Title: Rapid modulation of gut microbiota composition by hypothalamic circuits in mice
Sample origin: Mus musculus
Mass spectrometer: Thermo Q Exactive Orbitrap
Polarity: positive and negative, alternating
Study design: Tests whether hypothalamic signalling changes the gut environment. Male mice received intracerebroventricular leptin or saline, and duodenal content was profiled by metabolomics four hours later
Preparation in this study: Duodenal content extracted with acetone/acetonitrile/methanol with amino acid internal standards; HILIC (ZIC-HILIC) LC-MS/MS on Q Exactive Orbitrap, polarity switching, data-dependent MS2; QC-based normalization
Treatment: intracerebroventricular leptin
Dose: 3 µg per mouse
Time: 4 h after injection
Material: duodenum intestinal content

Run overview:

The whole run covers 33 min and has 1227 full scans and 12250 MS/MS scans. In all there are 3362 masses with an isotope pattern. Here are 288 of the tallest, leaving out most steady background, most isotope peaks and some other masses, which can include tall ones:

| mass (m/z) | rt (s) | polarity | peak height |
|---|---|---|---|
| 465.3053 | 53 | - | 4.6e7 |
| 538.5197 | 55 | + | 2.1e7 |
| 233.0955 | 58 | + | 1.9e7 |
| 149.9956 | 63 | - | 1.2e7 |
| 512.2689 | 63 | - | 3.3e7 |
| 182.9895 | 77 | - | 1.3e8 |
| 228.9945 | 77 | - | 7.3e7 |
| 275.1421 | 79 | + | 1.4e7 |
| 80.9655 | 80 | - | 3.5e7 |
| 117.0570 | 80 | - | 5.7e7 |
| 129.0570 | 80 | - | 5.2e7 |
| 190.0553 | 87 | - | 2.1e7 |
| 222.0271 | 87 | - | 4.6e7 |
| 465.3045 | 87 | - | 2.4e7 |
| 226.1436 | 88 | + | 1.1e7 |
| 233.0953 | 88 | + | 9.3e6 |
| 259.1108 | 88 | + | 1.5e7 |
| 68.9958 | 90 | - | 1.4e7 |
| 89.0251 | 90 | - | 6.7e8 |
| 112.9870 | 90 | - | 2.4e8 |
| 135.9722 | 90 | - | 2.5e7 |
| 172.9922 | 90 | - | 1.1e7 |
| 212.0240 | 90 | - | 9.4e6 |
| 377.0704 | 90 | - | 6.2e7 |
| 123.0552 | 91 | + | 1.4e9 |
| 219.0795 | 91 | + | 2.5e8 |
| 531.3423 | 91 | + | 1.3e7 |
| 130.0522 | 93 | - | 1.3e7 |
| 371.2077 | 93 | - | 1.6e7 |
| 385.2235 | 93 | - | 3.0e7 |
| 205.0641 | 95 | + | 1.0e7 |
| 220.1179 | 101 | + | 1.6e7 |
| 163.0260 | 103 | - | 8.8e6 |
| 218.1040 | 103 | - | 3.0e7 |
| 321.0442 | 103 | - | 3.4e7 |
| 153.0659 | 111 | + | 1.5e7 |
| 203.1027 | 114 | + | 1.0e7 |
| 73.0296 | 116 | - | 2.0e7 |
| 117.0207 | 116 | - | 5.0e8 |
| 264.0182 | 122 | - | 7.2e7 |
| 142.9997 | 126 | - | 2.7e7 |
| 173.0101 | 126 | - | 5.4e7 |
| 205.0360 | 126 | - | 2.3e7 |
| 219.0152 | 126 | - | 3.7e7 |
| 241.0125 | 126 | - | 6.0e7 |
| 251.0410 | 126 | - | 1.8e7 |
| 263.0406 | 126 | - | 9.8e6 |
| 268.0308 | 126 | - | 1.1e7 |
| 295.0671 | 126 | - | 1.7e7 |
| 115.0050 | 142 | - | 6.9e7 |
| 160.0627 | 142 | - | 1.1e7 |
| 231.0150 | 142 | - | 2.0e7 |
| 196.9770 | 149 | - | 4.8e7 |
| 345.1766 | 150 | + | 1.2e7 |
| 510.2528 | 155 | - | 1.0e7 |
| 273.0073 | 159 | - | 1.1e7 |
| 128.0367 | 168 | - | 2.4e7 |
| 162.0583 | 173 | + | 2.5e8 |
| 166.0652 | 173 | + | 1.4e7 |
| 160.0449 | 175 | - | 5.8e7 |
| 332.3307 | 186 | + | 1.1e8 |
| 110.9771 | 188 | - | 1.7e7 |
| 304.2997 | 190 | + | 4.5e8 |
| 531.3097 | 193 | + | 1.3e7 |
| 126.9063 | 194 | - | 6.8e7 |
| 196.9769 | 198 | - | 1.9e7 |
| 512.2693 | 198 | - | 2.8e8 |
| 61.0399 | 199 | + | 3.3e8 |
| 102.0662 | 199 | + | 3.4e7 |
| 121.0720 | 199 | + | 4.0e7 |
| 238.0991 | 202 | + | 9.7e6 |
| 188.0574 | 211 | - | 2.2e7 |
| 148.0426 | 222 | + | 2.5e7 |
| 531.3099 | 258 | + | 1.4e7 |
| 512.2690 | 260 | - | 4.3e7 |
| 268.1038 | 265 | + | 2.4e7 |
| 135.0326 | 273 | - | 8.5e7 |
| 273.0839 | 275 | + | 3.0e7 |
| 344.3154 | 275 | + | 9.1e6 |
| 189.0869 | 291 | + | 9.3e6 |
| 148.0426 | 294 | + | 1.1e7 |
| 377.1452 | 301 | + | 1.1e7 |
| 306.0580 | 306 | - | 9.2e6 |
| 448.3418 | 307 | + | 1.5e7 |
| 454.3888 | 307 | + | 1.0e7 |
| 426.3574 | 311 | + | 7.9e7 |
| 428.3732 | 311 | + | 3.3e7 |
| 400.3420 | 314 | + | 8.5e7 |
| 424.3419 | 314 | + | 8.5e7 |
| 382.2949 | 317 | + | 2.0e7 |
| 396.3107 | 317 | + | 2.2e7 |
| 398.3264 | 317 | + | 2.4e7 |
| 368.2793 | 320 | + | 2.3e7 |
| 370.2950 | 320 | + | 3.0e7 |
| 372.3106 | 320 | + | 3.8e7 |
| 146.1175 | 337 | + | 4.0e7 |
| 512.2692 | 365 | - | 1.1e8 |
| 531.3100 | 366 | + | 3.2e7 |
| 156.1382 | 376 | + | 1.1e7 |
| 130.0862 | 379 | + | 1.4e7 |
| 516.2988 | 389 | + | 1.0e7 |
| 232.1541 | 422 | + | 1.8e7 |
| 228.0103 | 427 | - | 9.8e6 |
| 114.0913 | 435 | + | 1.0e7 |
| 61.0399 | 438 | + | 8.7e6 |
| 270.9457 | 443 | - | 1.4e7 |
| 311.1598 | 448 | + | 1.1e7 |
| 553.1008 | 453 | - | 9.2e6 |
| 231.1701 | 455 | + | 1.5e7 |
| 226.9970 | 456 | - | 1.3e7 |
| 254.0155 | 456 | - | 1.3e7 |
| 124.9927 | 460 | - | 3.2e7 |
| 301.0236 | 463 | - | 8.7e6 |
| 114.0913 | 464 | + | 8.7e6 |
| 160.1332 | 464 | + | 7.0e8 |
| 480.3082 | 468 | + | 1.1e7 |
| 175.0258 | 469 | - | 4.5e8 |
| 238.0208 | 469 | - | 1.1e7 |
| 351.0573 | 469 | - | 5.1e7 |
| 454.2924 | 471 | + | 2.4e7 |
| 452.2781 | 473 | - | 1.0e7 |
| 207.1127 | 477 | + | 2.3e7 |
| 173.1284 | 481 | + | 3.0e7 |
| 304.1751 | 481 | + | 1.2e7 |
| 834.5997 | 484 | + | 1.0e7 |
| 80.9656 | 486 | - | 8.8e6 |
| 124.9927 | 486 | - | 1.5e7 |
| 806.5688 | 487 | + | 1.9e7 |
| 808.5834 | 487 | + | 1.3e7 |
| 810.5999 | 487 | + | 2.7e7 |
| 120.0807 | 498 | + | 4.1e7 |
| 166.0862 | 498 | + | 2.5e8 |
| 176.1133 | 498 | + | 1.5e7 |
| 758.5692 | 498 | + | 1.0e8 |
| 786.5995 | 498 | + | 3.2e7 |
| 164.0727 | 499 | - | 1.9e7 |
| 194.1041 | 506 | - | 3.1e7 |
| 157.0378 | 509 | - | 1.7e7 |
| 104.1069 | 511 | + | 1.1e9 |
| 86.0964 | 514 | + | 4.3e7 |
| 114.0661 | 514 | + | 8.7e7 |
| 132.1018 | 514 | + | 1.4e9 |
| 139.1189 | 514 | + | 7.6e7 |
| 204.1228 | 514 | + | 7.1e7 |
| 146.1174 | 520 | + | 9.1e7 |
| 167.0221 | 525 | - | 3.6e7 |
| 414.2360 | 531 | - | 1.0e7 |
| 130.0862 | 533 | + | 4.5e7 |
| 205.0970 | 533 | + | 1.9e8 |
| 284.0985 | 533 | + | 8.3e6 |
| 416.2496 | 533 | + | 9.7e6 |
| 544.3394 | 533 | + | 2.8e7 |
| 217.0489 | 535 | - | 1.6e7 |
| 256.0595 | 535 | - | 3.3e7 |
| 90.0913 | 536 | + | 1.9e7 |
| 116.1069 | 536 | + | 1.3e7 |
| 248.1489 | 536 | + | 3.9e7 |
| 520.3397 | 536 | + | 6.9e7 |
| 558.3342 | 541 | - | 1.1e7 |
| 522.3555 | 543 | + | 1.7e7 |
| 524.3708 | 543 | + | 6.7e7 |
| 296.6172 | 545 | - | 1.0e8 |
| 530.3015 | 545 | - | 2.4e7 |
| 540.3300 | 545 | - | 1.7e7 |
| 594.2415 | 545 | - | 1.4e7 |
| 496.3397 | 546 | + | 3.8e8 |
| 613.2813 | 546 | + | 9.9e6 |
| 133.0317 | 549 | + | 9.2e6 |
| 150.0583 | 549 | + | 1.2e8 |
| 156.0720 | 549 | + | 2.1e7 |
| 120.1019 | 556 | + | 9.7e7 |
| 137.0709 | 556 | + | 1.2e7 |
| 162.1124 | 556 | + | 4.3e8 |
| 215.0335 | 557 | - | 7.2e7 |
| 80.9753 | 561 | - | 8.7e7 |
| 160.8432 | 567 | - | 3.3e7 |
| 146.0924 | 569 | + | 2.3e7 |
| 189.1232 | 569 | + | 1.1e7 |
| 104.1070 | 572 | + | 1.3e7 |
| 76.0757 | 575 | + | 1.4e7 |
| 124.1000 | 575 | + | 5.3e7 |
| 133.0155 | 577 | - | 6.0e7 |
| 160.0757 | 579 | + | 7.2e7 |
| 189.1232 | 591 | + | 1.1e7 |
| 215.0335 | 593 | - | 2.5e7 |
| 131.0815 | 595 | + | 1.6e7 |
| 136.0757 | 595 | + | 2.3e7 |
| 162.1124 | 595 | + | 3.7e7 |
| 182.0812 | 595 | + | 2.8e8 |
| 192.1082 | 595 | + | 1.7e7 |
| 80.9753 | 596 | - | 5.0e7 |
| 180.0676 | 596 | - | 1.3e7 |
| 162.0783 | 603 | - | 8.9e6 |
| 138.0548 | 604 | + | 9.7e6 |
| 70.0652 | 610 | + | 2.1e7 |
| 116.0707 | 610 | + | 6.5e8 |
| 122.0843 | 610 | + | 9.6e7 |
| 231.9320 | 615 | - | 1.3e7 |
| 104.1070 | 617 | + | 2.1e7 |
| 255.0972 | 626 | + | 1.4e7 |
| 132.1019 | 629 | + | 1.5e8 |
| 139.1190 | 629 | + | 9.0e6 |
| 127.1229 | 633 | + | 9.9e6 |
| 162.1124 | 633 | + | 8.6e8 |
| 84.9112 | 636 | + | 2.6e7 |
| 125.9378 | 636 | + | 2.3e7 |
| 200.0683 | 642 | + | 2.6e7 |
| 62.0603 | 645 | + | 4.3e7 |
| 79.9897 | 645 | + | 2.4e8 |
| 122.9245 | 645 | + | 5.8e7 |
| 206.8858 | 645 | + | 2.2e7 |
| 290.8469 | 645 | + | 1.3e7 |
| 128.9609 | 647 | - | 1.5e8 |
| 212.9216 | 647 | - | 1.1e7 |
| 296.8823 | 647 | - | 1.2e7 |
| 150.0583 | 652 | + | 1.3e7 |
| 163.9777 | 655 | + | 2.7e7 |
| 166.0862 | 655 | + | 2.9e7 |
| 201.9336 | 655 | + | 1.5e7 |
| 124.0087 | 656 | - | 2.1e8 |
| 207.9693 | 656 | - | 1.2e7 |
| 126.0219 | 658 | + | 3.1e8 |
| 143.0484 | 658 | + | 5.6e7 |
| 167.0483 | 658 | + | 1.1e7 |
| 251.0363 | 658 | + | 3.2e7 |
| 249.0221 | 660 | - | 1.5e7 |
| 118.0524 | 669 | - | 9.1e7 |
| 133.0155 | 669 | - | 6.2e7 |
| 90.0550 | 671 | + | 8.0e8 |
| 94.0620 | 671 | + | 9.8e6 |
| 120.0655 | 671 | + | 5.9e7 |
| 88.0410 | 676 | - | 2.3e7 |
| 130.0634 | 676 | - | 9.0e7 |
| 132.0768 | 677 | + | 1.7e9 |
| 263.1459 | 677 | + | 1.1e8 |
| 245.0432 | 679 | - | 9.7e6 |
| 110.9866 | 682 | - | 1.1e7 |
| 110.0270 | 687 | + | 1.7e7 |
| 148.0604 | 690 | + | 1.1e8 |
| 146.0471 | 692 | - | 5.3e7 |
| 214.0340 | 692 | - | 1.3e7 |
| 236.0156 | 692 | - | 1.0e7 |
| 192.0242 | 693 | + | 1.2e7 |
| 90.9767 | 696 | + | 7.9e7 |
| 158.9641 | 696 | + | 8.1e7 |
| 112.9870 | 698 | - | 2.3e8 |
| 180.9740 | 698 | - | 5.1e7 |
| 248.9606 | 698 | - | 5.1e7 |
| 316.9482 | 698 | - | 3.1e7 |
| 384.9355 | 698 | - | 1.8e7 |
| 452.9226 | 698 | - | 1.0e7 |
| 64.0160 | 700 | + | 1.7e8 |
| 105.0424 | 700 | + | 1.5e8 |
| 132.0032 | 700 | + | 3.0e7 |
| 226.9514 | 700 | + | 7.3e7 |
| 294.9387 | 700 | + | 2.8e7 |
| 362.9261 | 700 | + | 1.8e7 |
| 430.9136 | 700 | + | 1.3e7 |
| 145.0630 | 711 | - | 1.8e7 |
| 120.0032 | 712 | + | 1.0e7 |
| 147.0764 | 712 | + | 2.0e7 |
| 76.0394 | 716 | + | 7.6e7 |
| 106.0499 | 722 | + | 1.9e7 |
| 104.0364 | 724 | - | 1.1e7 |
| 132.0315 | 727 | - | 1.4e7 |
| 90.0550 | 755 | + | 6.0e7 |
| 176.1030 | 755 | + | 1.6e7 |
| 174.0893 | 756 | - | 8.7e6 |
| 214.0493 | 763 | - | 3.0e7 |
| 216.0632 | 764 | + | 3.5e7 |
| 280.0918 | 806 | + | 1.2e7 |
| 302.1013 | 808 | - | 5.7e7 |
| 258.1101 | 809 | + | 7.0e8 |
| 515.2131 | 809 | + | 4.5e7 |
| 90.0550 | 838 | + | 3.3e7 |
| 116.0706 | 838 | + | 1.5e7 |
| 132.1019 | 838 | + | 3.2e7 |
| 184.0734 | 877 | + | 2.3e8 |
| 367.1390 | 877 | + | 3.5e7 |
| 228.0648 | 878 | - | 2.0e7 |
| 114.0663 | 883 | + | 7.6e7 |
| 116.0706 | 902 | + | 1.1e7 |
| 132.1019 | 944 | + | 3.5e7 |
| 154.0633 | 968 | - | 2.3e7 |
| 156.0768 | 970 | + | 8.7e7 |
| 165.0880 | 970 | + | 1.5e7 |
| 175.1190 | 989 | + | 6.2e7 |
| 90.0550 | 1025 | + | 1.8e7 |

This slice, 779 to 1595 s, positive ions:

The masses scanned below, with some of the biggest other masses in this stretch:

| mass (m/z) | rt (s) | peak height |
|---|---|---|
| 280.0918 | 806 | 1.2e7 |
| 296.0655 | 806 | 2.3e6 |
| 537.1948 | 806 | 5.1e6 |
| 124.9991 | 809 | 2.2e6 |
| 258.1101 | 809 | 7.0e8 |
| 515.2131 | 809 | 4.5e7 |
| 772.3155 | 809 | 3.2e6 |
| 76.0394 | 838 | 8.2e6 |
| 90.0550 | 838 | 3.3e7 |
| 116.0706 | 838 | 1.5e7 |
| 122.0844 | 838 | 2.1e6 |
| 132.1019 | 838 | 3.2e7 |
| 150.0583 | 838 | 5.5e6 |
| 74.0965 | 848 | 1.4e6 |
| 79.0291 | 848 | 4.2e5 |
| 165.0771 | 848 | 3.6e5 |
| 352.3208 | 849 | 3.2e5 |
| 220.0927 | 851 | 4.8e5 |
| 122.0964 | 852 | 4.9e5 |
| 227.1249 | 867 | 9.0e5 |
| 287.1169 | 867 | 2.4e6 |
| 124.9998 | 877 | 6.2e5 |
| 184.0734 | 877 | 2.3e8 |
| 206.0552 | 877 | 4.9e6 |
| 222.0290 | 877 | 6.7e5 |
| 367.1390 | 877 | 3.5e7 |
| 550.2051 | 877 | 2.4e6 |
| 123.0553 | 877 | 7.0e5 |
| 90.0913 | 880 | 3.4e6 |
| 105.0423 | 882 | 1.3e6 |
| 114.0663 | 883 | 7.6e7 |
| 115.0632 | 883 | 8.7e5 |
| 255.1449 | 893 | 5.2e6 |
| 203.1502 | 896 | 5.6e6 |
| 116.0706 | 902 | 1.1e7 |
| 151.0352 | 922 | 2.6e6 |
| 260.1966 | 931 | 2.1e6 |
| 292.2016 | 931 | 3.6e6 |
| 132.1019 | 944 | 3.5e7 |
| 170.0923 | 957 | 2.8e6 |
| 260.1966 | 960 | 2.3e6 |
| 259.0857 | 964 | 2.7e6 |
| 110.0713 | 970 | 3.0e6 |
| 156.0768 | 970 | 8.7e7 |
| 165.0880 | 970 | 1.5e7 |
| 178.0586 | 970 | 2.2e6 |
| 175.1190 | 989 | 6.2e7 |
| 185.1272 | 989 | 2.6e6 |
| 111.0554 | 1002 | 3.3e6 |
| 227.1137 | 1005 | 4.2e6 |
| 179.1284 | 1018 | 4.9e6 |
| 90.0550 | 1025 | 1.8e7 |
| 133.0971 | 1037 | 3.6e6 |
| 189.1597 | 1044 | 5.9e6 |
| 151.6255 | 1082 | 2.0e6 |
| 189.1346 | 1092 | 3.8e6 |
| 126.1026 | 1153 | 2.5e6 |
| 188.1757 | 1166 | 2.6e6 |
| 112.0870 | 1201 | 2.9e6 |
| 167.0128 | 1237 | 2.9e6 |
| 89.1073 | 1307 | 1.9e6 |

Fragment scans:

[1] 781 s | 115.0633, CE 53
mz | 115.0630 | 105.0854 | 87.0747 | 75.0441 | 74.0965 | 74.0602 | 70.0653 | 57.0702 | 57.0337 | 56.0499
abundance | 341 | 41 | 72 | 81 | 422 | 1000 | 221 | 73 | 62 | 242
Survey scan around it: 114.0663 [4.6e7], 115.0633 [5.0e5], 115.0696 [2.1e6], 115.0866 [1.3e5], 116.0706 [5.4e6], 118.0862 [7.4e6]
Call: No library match. Formula: undetermined. Low-mass fragments fit 75.0441 C3H7O2+, 74.0602 C3H8NO+, 70.0653 C4H8N+, 57.0702 C4H9+, 57.0337 C3H5O+, 56.0499 C3H6N+. Commonly read as 70.0653 (proline immonium), though other structures fit. The spectrum may be mixed.

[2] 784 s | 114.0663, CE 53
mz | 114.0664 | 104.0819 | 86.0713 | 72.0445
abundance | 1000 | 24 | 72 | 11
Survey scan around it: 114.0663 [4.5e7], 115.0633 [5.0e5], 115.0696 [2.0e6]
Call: [M+H]+ of C4H7N3O, probably Creatinine, CN1CC(=O)NC1=N. Estimated probability 0.71.
Annotated peaks: 72.0445 C3H6NO+; 86.0713 C3H8N3+; 114.0664 C4H8N3O+ (precursor)
Chance of each structure: Creatinine, CN1CC(=O)NC1=N as [M+H]+: 0.71; Creatine, CN(CC(=O)O)C(=N)N as [M+H-H2O]+: 0.05; none of these: 0.24

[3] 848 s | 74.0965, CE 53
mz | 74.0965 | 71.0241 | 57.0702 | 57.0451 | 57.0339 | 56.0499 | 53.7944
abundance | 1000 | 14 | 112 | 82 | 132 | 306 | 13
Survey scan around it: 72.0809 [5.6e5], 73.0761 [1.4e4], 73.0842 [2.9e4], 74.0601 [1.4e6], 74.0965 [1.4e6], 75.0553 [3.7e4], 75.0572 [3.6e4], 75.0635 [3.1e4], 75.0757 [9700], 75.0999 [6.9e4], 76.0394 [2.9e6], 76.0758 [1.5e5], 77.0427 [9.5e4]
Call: Tentative composition C4H12N+. The spectrum may be mixed.

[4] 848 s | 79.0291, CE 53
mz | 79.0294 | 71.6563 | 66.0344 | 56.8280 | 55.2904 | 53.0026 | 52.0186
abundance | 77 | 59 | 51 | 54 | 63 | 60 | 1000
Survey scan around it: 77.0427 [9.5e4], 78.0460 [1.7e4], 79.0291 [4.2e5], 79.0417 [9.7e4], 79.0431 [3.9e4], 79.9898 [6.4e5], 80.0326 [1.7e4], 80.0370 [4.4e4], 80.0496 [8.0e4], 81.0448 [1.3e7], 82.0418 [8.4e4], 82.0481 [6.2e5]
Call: C4H3N2+; most likely C4H2N2 as [M+H]+. No structure assigned. Estimated probability 0.78.
Annotated peaks: 52.0186 C3H2N+; 79.0294 C4H3N2+ (precursor)
Chance of each structure for C4H2N2 [M+H]+: fumaronitrile, N#CC=CC#N: 0.12; none of these: 0.88

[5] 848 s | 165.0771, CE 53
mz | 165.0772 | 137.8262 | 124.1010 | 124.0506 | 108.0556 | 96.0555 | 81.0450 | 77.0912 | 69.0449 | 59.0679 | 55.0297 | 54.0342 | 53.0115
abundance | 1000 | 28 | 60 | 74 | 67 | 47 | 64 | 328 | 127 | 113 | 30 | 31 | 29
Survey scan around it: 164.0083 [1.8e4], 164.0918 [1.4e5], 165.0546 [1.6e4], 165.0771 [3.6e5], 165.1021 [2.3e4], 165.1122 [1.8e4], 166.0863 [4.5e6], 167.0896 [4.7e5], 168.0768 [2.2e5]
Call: C7H9N4O+; most likely C7H8N4O as [M+H]+. No structure assigned.

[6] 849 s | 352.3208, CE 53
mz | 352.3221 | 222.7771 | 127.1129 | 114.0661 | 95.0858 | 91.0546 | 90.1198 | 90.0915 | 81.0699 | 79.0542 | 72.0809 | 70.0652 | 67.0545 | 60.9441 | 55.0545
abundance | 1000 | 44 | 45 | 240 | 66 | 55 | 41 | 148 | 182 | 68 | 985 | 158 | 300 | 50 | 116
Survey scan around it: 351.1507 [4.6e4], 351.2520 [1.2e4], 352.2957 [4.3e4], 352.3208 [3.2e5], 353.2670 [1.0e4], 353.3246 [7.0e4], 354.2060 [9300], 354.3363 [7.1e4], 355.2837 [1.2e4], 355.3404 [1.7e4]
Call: [M+H]+ of C22H41NO2; a weak lead is 2-(dimethylamino)ethyl (9Z,12Z)-octadeca-9,12-dienoate, CCCCCC=CCC=CCCCCCCCC(=O)OCCN(C)C or something close to it. Estimated probability 0.55. Class: Fatty Acyls.
Annotated peaks: 55.0545 C4H7+; 67.0545 C5H7+; 70.0652 C4H8N+; 72.0809 C4H10N+; 79.0542 C6H7+; 81.0699 C6H9+; 90.0915 C4H12NO+; 91.0546 C7H7+; 95.0858 C7H11+; 352.3221 C22H42NO2+ (precursor)

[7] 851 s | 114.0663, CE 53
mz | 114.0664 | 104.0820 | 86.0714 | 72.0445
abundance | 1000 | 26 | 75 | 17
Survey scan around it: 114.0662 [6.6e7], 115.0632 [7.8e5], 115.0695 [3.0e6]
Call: [M+H]+ of C4H7N3O, probably Creatinine, CN1CC(=O)NC1=N. Estimated probability 0.71.
Annotated peaks: 72.0445 C3H6NO+; 86.0714 C3H8N3+; 114.0664 C4H8N3O+ (precursor)
Chance of each structure: Creatinine, CN1CC(=O)NC1=N as [M+H]+: 0.71; Creatine, CN(CC(=O)O)C(=N)N as [M+H-H2O]+: 0.05; none of these: 0.24

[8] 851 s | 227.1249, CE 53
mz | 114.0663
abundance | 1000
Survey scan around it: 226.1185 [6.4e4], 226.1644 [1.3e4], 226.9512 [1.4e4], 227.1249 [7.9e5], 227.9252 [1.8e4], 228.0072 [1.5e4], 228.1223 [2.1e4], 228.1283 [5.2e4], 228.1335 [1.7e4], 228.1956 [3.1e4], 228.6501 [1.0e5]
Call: The ion is C8H15N6O2+. A better scan would help confirm this. Estimated probability 0.96.
Annotated peaks: 114.0663 C4H8N3O+

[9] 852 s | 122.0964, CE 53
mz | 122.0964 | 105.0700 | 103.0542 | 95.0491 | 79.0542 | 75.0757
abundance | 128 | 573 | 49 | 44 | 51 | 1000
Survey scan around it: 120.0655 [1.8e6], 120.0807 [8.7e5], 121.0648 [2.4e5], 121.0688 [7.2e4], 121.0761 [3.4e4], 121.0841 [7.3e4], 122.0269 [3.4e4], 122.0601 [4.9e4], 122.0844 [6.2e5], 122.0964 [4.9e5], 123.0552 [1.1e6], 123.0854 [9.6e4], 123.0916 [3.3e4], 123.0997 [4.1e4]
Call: The ion is C8H12N+. Some main peaks are unassigned, so the spectrum may be mixed. The spectrum may be mixed.

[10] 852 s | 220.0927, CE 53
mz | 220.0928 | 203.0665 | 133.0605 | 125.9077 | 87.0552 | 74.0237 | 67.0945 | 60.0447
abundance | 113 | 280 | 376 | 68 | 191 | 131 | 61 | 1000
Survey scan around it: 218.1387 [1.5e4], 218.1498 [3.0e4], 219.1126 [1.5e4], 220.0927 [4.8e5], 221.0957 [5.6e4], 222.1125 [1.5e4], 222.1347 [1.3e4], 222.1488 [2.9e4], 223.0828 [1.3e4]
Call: C7H14N3O5+; most likely C7H13N3O5 as [M+H]+. No structure assigned. Estimated probability 1.00. Class: Carboxylic acids and derivatives.
Annotated peaks: 60.0447 C2H6NO+; 74.0237 C2H4NO2+; 87.0552 C3H7N2O+; 133.0605 C4H9N2O3+; 203.0665 C7H11N2O5+; 220.0928 C7H14N3O5+ (precursor)
Chance of each structure for C7H13N3O5 [M+H]+: Ser-Asn, NC(=O)CC(NC(=O)C(N)CO)C(=O)O: 0.48; none of these: 0.52

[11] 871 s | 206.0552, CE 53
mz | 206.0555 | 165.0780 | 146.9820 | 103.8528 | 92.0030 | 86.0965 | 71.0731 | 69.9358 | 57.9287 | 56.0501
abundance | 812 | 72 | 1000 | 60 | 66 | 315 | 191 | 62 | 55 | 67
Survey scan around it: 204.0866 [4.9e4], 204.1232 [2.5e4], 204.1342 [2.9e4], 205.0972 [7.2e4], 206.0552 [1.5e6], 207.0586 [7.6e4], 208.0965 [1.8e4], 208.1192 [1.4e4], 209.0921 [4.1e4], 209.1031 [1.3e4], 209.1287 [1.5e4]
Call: [M+Na]+ of C5H14NO4P, probably Phosphocholine, C[N+](C)(C)CCOP(=O)([O-])O. Estimated probability 0.86. Class: Organic phosphoric acids and derivatives.
Annotated peaks: 56.0501 C3H6N+; 86.0965 C5H12N+; 146.9820 C2H5NaO4P+; 206.0555 C5H14NNaO4P+ (precursor)
Chance of each structure for C5H14NO4P [M+Na]+: Phosphocholine, C[N+](C)(C)CCOP(=O)([O-])O: 0.86; none of these: 0.14

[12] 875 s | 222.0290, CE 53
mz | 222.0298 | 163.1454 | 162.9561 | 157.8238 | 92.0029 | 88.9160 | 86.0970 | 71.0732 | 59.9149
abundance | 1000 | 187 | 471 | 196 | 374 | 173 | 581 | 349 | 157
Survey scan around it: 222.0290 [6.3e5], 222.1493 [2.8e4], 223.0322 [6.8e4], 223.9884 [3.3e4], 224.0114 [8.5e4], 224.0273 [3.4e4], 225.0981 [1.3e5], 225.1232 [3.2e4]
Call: Comes out with scan 11, and the two masses fit one molecule, C5H14NO4P, as [M+Na]+ there and [M+K]+ here. [M+K]+ of C5H14NO4P, probably Phosphocholine, C[N+](C)(C)CCOP(=O)([O-])O. Estimated probability 0.83.
Annotated peaks: 86.0970 C5H12N+; 162.9561 C2H5KO4P+; 222.0298 C5H14KNO4P+ (precursor)
Chance of each structure for C5H14NO4P [M+K]+: Phosphocholine, C[N+](C)(C)CCOP(=O)([O-])O: 0.83; none of these: 0.17

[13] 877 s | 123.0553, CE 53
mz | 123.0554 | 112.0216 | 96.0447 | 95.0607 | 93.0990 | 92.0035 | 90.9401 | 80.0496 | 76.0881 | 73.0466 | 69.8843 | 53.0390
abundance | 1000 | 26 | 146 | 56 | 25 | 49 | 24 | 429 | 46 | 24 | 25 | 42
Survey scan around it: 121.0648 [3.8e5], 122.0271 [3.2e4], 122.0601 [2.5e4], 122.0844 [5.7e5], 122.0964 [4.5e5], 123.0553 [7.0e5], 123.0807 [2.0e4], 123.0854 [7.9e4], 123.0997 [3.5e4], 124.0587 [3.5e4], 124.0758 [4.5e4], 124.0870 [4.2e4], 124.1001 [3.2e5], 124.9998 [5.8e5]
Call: [M+H]+ of C6H6N2O, probably Nicotinamide, NC(=O)c1cccnc1. Estimated probability 0.88. Class: Pyridines and derivatives.
Annotated peaks: 53.0390 C4H5+; 80.0496 C5H6N+; 95.0607 C5H7N2+; 96.0447 C5H6NO+; 123.0554 C6H7N2O+ (precursor)
Chance of each structure for C6H6N2O [M+H]+: Nicotinamide, NC(=O)c1cccnc1: 0.88; Isonicotinamide, NC(=O)c1ccncc1: 0.04; none of these: 0.08

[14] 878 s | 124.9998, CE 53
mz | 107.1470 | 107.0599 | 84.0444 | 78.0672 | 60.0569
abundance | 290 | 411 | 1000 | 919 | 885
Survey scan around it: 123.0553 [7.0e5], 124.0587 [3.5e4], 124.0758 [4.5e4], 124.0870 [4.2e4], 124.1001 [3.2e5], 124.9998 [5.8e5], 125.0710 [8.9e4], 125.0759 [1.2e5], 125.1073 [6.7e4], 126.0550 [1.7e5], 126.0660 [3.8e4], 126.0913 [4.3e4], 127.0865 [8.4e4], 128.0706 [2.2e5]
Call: Tentative composition C2H6O4P+. Possibly formed in the source. Some main peaks are unassigned, so the spectrum may be mixed.

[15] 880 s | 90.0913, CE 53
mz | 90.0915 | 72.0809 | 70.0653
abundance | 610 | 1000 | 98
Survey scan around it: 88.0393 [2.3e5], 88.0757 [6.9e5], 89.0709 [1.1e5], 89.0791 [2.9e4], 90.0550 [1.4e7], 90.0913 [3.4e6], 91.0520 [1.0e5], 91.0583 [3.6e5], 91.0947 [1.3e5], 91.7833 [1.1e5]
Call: [M+H]+ of C4H11NO, probably Dimethylethanolamine, CN(C)CCO. Estimated probability 0.77. Class: Organonitrogen compounds. The spectrum may be mixed.
Annotated peaks: 72.0809 C4H10N+; 90.0915 C4H12NO+ (precursor)
Chance of each structure for C4H11NO [M+H]+: Dimethylethanolamine, CN(C)CCO: 0.77; none of these: 0.23

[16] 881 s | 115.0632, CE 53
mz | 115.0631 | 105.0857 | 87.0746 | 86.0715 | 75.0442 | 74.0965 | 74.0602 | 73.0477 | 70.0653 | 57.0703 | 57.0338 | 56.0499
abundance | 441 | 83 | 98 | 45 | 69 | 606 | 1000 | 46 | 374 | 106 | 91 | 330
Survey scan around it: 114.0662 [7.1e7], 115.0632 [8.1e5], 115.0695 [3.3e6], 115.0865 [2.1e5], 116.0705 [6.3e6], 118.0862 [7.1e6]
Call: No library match. Formula: undetermined. Low-mass fragments fit 75.0442 C3H7O2+, 74.0602 C3H8NO+, 70.0653 C4H8N+, 57.0703 C4H9+, 57.0338 C3H5O+, 56.0499 C3H6N+. Commonly read as 70.0653 (proline immonium), though other structures fit. The spectrum may be mixed.

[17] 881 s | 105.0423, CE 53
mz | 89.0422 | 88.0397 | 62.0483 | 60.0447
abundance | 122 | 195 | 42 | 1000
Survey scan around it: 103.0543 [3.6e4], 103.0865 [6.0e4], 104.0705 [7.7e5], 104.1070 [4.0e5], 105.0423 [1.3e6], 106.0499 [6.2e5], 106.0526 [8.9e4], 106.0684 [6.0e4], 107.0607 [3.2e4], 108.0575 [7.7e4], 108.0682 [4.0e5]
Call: The ion is C4H6N2Na+. This ion alone may not settle the call. Some main peaks are unassigned, so the spectrum may be mixed.

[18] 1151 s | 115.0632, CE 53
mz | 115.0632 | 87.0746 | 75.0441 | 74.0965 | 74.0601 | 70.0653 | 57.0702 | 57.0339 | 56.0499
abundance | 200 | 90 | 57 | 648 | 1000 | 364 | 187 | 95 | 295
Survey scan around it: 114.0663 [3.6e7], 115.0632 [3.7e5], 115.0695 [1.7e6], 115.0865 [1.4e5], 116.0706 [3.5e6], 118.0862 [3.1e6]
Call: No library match. Formula: undetermined. Low-mass fragments fit 75.0441 C3H7O2+, 74.0601 C3H8NO+, 70.0653 C4H8N+, 57.0702 C4H9+, 57.0339 C3H5O+, 56.0499 C3H6N+. Commonly read as 70.0653 (proline immonium), though other structures fit. The spectrum may be mixed.

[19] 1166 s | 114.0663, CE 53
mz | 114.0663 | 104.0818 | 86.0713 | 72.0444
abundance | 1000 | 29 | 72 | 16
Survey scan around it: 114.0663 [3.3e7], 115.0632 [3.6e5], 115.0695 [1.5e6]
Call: [M+H]+ of C4H7N3O, probably Creatinine, CN1CC(=O)NC1=N. Estimated probability 0.71.
Annotated peaks: 72.0444 C3H6NO+; 86.0713 C3H8N3+; 114.0663 C4H8N3O+ (precursor)
Chance of each structure: Creatinine, CN1CC(=O)NC1=N as [M+H]+: 0.71; Creatine, CN(CC(=O)O)C(=N)N as [M+H-H2O]+: 0.05; none of these: 0.24

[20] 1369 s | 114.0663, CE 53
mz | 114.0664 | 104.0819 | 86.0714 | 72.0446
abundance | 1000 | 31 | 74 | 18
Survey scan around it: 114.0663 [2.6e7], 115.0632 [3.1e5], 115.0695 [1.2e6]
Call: [M+H]+ of C4H7N3O, probably Creatinine, CN1CC(=O)NC1=N. Estimated probability 0.71.
Annotated peaks: 72.0446 C3H6NO+; 86.0714 C3H8N3+; 114.0664 C4H8N3O+ (precursor)
Chance of each structure: Creatinine, CN1CC(=O)NC1=N as [M+H]+: 0.71; Creatine, CN(CC(=O)O)C(=N)N as [M+H-H2O]+: 0.05; none of these: 0.24

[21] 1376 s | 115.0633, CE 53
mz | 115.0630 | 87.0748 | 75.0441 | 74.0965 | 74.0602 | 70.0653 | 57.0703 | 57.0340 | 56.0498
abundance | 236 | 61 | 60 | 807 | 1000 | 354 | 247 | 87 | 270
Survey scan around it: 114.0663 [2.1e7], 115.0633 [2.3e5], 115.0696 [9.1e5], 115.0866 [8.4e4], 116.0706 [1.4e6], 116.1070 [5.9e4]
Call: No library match. Formula: undetermined. Low-mass fragments fit 75.0441 C3H7O2+, 74.0602 C3H8NO+, 70.0653 C4H8N+, 57.0703 C4H9+, 57.0340 C3H5O+, 56.0498 C3H6N+. Commonly read as 70.0653 (proline immonium), though other structures fit. The spectrum may be mixed.

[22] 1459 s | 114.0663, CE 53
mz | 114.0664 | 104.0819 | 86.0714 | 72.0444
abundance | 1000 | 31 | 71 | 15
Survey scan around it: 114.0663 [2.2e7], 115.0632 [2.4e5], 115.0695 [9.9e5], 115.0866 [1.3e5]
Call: [M+H]+ of C4H7N3O, probably Creatinine, CN1CC(=O)NC1=N. Estimated probability 0.71.
Annotated peaks: 72.0444 C3H6NO+; 86.0714 C3H8N3+; 114.0664 C4H8N3O+ (precursor)
Chance of each structure: Creatinine, CN1CC(=O)NC1=N as [M+H]+: 0.71; Creatine, CN(CC(=O)O)C(=N)N as [M+H-H2O]+: 0.05; none of these: 0.24

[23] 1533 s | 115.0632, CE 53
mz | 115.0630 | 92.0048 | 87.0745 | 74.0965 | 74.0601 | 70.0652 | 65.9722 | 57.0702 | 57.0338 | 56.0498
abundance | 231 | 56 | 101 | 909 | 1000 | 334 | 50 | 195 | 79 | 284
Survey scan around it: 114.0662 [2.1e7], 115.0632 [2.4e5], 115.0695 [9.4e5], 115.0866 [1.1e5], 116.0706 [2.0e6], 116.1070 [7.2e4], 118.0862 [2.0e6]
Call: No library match. Formula: undetermined. Low-mass fragments fit 74.0601 C3H8NO+, 70.0652 C4H8N+, 57.0702 C4H9+, 57.0338 C3H5O+, 56.0498 C3H6N+. Commonly read as 70.0652 (proline immonium), though other structures fit. The spectrum may be mixed.

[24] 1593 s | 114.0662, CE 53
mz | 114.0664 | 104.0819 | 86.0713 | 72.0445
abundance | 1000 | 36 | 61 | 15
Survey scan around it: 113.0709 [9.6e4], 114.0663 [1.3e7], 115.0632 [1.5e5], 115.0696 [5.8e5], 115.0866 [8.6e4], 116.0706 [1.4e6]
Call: [M+H]+ of C4H7N3O, probably Creatinine, CN1CC(=O)NC1=N. Estimated probability 0.71.
Annotated peaks: 72.0445 C3H6NO+; 86.0713 C3H8N3+; 114.0664 C4H8N3O+ (precursor)
Chance of each structure: Creatinine, CN1CC(=O)NC1=N as [M+H]+: 0.71; Creatine, CN(CC(=O)O)C(=N)N as [M+H-H2O]+: 0.05; none of these: 0.24

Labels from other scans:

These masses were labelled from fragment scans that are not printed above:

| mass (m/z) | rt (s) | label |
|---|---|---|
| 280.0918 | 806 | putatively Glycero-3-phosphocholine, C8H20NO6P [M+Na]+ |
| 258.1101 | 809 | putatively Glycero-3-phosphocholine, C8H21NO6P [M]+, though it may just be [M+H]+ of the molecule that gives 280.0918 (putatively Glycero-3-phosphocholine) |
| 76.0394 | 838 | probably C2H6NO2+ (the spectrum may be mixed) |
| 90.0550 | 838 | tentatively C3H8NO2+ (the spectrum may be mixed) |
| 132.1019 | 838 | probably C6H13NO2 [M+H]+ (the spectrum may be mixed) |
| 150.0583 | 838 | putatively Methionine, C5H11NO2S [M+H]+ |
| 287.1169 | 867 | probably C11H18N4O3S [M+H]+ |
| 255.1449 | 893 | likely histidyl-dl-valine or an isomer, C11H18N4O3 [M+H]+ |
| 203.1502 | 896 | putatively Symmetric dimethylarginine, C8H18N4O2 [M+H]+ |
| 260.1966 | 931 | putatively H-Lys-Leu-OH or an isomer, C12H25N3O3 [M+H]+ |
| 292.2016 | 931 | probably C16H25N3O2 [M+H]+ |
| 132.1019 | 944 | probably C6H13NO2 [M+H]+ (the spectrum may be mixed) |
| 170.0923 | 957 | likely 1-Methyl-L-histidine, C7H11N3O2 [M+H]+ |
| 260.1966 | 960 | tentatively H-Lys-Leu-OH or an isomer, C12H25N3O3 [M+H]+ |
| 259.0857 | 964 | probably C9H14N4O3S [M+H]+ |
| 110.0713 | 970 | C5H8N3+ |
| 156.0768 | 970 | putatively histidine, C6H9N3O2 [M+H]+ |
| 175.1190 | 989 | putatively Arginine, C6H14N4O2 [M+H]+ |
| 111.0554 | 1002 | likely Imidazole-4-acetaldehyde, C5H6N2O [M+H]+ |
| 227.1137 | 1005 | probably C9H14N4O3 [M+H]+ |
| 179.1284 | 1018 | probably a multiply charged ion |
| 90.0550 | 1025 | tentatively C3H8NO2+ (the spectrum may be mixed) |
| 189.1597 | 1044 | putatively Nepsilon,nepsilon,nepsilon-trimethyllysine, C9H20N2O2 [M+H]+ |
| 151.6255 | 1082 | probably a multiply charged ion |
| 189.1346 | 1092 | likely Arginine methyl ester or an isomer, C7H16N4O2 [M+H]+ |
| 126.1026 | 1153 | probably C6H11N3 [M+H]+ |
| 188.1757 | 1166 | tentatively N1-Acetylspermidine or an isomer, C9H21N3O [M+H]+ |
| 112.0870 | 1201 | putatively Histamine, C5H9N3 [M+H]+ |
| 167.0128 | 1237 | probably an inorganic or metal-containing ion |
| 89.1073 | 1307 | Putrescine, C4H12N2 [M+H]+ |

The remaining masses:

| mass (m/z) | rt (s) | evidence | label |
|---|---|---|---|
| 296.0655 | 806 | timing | probably [M+K]+ of the molecule that gives 280.0918 (putatively Glycero-3-phosphocholine) |
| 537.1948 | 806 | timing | probably [2M+Na]+ of the molecule that gives 280.0918 (putatively Glycero-3-phosphocholine) |
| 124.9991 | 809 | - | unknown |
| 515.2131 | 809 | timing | probably [2M+H]+ of the molecule that gives 280.0918 (putatively Glycero-3-phosphocholine) |
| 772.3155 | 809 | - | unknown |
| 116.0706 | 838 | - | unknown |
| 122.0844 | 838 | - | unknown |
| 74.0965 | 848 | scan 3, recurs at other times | tentatively C4H12N+ (the spectrum may be mixed) (perhaps background, or a peak's tail) |
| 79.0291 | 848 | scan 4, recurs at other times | probably C4H2N2 [M+H]+ (perhaps background, or a peak's tail) |
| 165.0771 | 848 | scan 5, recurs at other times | probably C7H8N4O [M+H]+ (perhaps background, or a peak's tail) |
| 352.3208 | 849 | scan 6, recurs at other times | tentatively 2-(dimethylamino)ethyl (9Z,12Z)-octadeca-9,12-dienoate or an isomer, C22H41NO2 [M+H]+ (perhaps background, or a peak's tail) |
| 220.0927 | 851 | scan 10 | probably C7H13N3O5 [M+H]+ |
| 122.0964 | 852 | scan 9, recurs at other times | probably C8H12N+ (the spectrum may be mixed) (perhaps background, or a peak's tail) |
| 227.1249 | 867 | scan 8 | probably C8H15N6O2+ |
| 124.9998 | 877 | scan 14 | tentatively C2H6O4P+ (the spectrum may be mixed) |
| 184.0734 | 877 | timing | probably [M+H]+ of the molecule that gives 206.0552 (likely Phosphocholine) |
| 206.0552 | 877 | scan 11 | likely Phosphocholine, C5H14NO4P [M+Na]+ |
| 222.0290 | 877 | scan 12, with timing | probably [M+K]+ of the molecule that gives 206.0552 (likely Phosphocholine) |
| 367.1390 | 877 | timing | probably [2M+H]+ of the molecule that gives 206.0552 (likely Phosphocholine) |
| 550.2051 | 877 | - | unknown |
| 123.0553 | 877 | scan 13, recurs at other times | likely Nicotinamide, C6H6N2O [M+H]+ (perhaps background, or a peak's tail) |
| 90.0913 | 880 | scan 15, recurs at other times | likely Dimethylethanolamine, C4H11NO [M+H]+ (the spectrum may be mixed) (perhaps background, or a peak's tail) |
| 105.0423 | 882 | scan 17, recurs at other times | probably C4H6N2Na+ (the spectrum may be mixed) (perhaps background, or a peak's tail) |
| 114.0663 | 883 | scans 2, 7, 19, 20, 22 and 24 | likely Creatinine, C4H7N3O [M+H]+ |
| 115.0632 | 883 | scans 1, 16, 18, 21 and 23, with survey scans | probably an isotope peak of 114.0663 |
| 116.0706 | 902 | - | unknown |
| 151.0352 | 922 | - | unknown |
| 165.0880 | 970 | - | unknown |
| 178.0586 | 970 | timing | probably [M+Na]+ of the molecule that gives 156.0768 (putatively histidine) |
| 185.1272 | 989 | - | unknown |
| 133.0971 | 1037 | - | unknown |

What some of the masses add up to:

- At 806 s, 4 masses probably come from one molecule, putatively Glycero-3-phosphocholine (C8H20NO6P): 280.0918 [M+Na]+, 296.0655 [M+K]+, 515.2131 [2M+H]+ and 537.1948 [2M+Na]+.
- At 877 s, 4 masses probably come from one molecule, likely Phosphocholine (C5H14NO4P): 206.0552 [M+Na]+, 184.0734 [M+H]+, 222.0290 [M+K]+ and 367.1390 [2M+H]+.
- At 970 s, 2 masses probably come from one molecule, putatively histidine (C6H9N3O2): 156.0768 [M+H]+ and 178.0586 [M+Na]+.